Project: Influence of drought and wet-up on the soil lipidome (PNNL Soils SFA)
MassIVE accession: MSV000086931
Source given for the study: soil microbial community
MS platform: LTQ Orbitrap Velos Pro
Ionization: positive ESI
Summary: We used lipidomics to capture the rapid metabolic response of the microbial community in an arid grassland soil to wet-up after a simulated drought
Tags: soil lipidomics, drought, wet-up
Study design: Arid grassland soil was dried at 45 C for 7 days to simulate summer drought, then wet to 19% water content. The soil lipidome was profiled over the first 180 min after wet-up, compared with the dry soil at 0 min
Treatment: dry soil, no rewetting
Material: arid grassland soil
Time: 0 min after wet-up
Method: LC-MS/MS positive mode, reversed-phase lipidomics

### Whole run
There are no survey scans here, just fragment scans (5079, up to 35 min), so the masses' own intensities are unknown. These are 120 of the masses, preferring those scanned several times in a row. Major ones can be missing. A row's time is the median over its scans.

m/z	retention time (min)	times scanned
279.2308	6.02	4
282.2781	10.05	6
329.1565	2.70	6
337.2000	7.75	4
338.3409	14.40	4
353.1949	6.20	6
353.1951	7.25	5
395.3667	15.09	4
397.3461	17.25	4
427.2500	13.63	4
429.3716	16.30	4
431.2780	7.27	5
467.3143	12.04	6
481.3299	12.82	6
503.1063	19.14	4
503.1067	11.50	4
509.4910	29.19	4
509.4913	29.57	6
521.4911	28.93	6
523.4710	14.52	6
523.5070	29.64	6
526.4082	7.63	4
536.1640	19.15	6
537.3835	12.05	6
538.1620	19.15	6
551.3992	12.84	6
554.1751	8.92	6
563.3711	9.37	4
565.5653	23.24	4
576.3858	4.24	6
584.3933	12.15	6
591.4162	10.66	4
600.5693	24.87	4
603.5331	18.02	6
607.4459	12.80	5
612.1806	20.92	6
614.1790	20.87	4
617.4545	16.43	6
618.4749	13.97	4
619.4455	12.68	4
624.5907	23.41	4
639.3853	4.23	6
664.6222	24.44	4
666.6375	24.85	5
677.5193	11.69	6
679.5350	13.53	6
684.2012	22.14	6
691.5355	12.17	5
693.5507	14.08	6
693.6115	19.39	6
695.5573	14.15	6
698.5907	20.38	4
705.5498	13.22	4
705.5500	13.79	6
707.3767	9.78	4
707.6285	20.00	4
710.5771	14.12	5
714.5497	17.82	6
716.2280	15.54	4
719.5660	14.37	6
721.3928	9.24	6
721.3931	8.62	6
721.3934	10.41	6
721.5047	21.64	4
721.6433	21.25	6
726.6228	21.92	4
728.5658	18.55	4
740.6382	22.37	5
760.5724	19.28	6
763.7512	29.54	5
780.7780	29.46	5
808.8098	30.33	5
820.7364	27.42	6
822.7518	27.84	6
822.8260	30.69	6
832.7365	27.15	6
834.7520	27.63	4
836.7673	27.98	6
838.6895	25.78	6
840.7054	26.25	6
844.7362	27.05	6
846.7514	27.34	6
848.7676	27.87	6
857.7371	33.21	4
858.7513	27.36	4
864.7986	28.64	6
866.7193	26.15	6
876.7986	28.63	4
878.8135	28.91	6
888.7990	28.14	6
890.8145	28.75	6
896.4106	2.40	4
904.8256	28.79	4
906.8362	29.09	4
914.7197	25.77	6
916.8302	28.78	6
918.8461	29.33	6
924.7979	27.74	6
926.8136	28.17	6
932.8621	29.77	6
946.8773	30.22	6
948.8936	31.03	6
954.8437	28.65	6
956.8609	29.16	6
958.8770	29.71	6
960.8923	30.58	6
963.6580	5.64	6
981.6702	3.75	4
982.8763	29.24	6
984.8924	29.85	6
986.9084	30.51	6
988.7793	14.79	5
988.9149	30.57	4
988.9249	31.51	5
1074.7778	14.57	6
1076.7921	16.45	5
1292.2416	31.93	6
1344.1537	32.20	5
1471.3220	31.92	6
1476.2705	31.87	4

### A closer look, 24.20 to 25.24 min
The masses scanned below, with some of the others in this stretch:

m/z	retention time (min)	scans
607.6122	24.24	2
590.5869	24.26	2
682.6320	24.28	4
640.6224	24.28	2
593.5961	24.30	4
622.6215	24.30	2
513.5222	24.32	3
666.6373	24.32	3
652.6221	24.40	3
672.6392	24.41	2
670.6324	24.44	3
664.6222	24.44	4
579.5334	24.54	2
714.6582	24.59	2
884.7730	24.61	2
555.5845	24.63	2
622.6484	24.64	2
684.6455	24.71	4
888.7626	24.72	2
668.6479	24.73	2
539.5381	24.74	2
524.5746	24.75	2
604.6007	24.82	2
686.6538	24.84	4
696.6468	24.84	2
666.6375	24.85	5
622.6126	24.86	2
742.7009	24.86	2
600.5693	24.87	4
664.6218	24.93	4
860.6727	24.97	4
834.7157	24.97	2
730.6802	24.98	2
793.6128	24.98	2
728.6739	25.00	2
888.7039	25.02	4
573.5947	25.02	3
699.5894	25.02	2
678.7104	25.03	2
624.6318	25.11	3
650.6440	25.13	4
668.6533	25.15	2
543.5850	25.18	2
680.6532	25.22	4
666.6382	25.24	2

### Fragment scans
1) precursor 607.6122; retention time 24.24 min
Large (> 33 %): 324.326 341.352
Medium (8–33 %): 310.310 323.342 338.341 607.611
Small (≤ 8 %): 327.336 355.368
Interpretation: C39H79N2O2+; most likely C39H78N2O2 as [M+H]+. No structure assigned. Likely class: Fatty Acyls.
Fragment ions:
m/z 310.310 C20H40NO+
m/z 323.342 C21H43N2+
m/z 324.326 C21H42NO+
m/z 327.336 C20H43N2O+
m/z 338.341 C22H44NO+
m/z 341.352 C21H45N2O+
m/z 355.368 C22H47N2O+
m/z 607.611 C39H79N2O2+ precursor
Possible structures for C39H78N2O2 [M+H]+ (probability):
N-[3-(octadecanoylamino)propyl]octadecanamide, CCCCCCCCCCCCCCCCCC(=O)NCCCNC(=O)CCCCCCCCCCCCCCCCC 13%
other 87%

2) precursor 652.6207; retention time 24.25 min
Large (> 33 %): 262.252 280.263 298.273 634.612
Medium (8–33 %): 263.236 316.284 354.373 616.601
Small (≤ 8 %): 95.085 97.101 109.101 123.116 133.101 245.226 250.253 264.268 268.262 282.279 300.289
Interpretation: The ion is C41H82NO4+. Likely class: Sphingolipids.
Fragment ions:
m/z 95.085 C7H11+
m/z 245.226 C18H29+
m/z 262.252 C18H32N+
m/z 263.236 C18H31O+
m/z 280.263 C18H34NO+
m/z 282.279 C18H36NO+
m/z 298.273 C18H36NO2+
m/z 316.284 C18H38NO3+
m/z 354.373 C23H48NO+
m/z 616.601 C41H78NO2+ (2 H2O lost)
m/z 634.612 C41H80NO3+ (H2O lost)

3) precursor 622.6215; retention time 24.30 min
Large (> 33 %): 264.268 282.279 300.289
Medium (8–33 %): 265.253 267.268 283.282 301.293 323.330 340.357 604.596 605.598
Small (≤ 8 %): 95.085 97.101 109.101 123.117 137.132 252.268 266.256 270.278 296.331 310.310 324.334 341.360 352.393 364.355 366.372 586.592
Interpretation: Ranked ion formulas (unconfirmed): C39H80N3O2+ 0.87. Under C39H80N3O2+: assigned ions: 366.372 C24H48NO+, 352.393 C24H50N+, 340.357 C22H46NO+, 323.330 C22H43O+, 310.310 C20H40NO+, 300.289 C18H38NO2+, 296.331 C20H42N+, 282.279 C18H36NO+, 267.268 C18H35O+, 265.253 C18H33O+, 264.268 C18H34N+, 252.268 C17H34N+, 109.101 C8H13+, 95.085 C7H11+.

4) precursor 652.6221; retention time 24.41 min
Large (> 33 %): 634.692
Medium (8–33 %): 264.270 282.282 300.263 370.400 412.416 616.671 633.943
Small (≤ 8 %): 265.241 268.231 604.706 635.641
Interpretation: Tentative composition C41H82NO4+. Much of the strong signal is not assigned to this ion.

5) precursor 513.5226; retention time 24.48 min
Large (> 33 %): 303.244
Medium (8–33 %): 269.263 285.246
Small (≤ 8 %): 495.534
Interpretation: The ion is C33H69O3+. This scan alone may not settle the call. Much of the strong signal is not assigned to this ion.

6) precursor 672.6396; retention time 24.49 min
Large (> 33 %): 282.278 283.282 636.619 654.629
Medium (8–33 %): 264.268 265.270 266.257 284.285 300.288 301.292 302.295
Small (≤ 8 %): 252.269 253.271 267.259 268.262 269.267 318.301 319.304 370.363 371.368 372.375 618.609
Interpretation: Tentative composition C41H84NO5+. The selected precursor is its M+2 isotope peak.

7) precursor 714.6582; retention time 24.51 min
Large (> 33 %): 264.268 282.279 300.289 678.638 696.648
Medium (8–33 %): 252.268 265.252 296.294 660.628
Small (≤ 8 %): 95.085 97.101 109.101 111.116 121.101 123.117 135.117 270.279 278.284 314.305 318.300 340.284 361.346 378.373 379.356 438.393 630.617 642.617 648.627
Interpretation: Tentatively the lipid Cer 43:0;O5 (C43H87NO6, [M+H]+).
Fragment ions:
m/z 95.085 C7H11+
m/z 109.101 C8H13+
m/z 252.268 C17H34N+
m/z 264.268 C18H34N+
m/z 265.252 C18H33O+
m/z 278.284 C19H36N+
m/z 282.279 C18H36NO+
m/z 296.294 C19H38NO+
m/z 300.289 C18H38NO2+
m/z 314.305 C19H40NO2+
m/z 318.300 C18H40NO3+
m/z 340.284 C20H38NO3+
m/z 642.617 C43H80NO2+
m/z 660.628 C43H82NO3+ (3 H2O lost)
m/z 678.638 C43H84NO4+ (2 H2O lost)
m/z 696.648 C43H86NO5+ (H2O lost)

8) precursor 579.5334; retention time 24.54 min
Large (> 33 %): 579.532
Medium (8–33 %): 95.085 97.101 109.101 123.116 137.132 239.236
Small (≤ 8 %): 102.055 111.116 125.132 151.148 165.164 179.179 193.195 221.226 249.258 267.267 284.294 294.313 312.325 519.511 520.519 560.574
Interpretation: Tentative composition C37H71O4+.
Fragment ions:
m/z 95.085 C7H11+
m/z 97.101 C7H13+
m/z 109.101 C8H13+
m/z 111.116 C8H15+
m/z 123.116 C9H15+
m/z 125.132 C9H17+
m/z 137.132 C10H17+
m/z 151.148 C11H19+
m/z 165.164 C12H21+
m/z 221.226 C16H29+
m/z 239.236 C16H31O+
m/z 249.258 C18H33+
m/z 267.267 C18H35O+
m/z 579.532 C37H71O4+ precursor

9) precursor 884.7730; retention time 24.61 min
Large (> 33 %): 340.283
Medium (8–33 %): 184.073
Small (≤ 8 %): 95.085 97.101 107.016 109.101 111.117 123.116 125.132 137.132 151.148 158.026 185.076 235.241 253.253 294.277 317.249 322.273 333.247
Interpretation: By mass alone: 123.116 C9H15+, 109.101 C8H13+, 97.101 C7H13+, 95.085 C7H11+.

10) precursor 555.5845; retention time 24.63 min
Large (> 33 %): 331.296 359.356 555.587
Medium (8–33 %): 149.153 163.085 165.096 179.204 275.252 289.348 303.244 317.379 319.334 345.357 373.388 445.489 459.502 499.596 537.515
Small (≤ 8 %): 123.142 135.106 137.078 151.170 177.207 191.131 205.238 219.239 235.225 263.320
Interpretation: The ion is C40H75+. This scan alone may not settle the call. Much of the strong signal is not assigned to this ion.

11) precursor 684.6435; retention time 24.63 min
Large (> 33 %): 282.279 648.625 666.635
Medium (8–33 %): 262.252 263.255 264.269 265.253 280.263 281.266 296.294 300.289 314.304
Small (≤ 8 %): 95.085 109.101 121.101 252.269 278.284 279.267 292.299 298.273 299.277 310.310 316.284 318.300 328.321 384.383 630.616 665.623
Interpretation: Likely inorganic or metal-containing ion. This scan alone may not settle the call.

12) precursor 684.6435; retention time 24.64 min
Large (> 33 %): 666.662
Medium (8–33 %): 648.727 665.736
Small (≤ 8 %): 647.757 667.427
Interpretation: Likely inorganic or metal-containing ion.

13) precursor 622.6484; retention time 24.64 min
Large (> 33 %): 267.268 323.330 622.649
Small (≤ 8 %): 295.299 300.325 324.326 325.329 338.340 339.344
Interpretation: Tentative composition C41H84NO2+.
Fragment ions:
m/z 267.268 C18H35O+
m/z 295.299 C20H39O+
m/z 323.330 C22H43O+
m/z 622.649 C41H84NO2+ precursor

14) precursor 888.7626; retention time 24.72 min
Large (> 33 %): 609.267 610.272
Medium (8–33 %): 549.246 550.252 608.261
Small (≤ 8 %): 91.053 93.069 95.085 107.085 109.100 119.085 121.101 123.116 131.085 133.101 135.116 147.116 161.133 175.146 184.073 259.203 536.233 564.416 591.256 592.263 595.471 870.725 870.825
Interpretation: Tentative composition C55H102NO7+. Much of the strong signal is not assigned to this ion.

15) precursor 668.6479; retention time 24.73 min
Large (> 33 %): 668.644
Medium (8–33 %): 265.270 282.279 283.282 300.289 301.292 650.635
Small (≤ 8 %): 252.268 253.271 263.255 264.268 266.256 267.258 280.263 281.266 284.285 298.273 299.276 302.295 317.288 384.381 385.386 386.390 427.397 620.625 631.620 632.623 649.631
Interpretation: Likely inorganic or metal-containing ion. This scan alone may not settle the call.

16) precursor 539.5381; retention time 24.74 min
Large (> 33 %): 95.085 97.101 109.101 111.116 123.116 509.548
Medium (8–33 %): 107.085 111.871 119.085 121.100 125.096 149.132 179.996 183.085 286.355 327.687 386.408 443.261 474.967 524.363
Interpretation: Ranked ion formulas (unconfirmed): C35H71O3+ 0.71. If right, neutral C35H70O3, [M+H]+. Under C35H71O3+: peaks explained: 149.132 C11H17+, 125.096 C8H13O+, 123.116 C9H15+, 121.100 C9H13+, 119.085 C9H11+, 111.116 C8H15+, 109.101 C8H13+, 107.085 C8H11+, 97.101 C7H13+, 95.085 C7H11+.

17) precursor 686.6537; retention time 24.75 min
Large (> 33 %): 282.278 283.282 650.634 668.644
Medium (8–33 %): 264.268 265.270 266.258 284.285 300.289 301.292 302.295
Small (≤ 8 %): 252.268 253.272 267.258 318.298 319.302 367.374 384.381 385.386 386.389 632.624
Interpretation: Tentative composition C42H86NO5+. The selected precursor is its M+2 isotope peak.

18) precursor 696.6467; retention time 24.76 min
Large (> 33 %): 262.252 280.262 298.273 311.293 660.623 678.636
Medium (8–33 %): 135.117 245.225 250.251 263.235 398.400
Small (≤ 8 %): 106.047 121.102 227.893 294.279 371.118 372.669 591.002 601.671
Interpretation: C43H86NO5+; most likely C43H85NO5 as [M+H]+. No structure assigned.
Fragment ions:
m/z 121.102 C9H13+
m/z 135.117 C10H15+
m/z 245.225 C18H29+
m/z 262.252 C18H32N+
m/z 263.235 C18H31O+
m/z 280.262 C18H34NO+
m/z 294.279 C19H36NO+
m/z 298.273 C18H36NO2+
m/z 311.293 C20H39O2+
m/z 678.636 C43H84NO4+ (H2O lost)

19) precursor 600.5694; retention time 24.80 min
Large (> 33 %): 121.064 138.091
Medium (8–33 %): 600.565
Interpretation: [M+H]+ of C40H73NO2; a weak lead is N-[2-(4-hydroxyphenyl)ethyl]dotriacontanamide, CCCCCCCCCCCCCCCCCCCCCCCCCCCCCCCC(=O)NCCc1ccc(O)cc1 or something close to it. Likely class: Phenols.
Fragment ions:
m/z 121.064 C8H9O+
m/z 138.091 C8H12NO+
m/z 600.565 C40H74NO2+ precursor

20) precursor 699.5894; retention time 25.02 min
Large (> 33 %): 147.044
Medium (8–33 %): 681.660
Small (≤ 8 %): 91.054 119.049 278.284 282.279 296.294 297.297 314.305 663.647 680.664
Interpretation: C45H79O5+; most likely C45H78O5 as [M+H]+. No structure assigned.
Fragment ions:
m/z 119.049 C8H7O+
m/z 147.044 C9H7O2+

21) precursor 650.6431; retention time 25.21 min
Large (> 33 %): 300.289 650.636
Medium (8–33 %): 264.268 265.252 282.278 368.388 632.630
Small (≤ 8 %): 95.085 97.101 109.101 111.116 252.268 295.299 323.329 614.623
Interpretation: [M+H]+ of Cer 18:1;O2/24:0, C42H83NO3 (rule-based lipid annotation). Double-bond positions are not determined.
Fragment ions:
m/z 95.085 C7H11+
m/z 252.268 C17H34N+
m/z 264.268 C18H34N+
m/z 265.252 C18H33O+
m/z 282.278 C18H36NO+
m/z 300.289 C18H38NO2+
m/z 323.329 C22H43O+
m/z 368.388 C24H50NO+
m/z 632.630 C42H82NO2+ (H2O lost)
m/z 650.636 C42H84NO3+ precursor

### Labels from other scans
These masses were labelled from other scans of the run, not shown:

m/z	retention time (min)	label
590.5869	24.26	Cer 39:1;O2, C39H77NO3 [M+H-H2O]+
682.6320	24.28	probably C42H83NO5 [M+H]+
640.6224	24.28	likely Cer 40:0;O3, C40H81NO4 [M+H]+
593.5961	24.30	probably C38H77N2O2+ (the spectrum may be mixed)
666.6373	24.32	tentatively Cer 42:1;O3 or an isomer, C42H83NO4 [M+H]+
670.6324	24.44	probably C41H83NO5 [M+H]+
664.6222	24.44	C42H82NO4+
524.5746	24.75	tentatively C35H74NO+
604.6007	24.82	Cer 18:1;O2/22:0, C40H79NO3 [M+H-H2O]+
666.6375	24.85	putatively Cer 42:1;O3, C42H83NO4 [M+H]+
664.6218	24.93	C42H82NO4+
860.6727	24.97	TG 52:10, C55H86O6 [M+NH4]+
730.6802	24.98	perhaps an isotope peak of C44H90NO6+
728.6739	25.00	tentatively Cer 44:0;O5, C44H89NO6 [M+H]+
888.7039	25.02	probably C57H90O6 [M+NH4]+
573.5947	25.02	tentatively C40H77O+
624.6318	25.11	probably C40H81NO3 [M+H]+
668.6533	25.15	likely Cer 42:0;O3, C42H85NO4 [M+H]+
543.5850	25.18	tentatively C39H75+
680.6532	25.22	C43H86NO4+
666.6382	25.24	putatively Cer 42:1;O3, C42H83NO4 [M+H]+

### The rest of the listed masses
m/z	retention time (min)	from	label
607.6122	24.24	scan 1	probably C39H78N2O2 [M+H]+
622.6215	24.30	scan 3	unknown
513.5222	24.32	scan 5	probably C33H69O3+ (the spectrum may be mixed)
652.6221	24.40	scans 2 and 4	C41H82NO4+
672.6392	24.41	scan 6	perhaps an isotope peak of C41H84NO5+
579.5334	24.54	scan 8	tentatively C37H71O4+
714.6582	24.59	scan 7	tentatively Cer 43:0;O5, C43H87NO6 [M+H]+
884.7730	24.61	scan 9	unknown
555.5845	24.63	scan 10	probably C40H75+ (the spectrum may be mixed)
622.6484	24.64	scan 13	tentatively C41H84NO2+
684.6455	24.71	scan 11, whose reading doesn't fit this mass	unknown
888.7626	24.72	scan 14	tentatively C55H102NO7+ (the spectrum may be mixed)
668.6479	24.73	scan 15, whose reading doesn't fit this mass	unknown
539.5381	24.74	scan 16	unknown
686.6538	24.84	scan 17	perhaps an isotope peak of C42H86NO5+
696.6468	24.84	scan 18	probably C43H85NO5 [M+H]+
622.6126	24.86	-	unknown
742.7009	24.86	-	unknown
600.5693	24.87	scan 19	tentatively N-[2-(4-hydroxyphenyl)ethyl]dotriacontanamide or an isomer, C40H73NO2 [M+H]+
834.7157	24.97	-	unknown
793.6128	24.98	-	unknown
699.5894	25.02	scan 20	probably C45H78O5 [M+H]+
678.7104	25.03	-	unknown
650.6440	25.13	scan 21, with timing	Cer 18:1;O2/24:0, C42H83NO3 [M+H]+, though it may just be [M+H-H2O]+ of the molecule that gives 668.6533 (likely Cer 42:0;O3)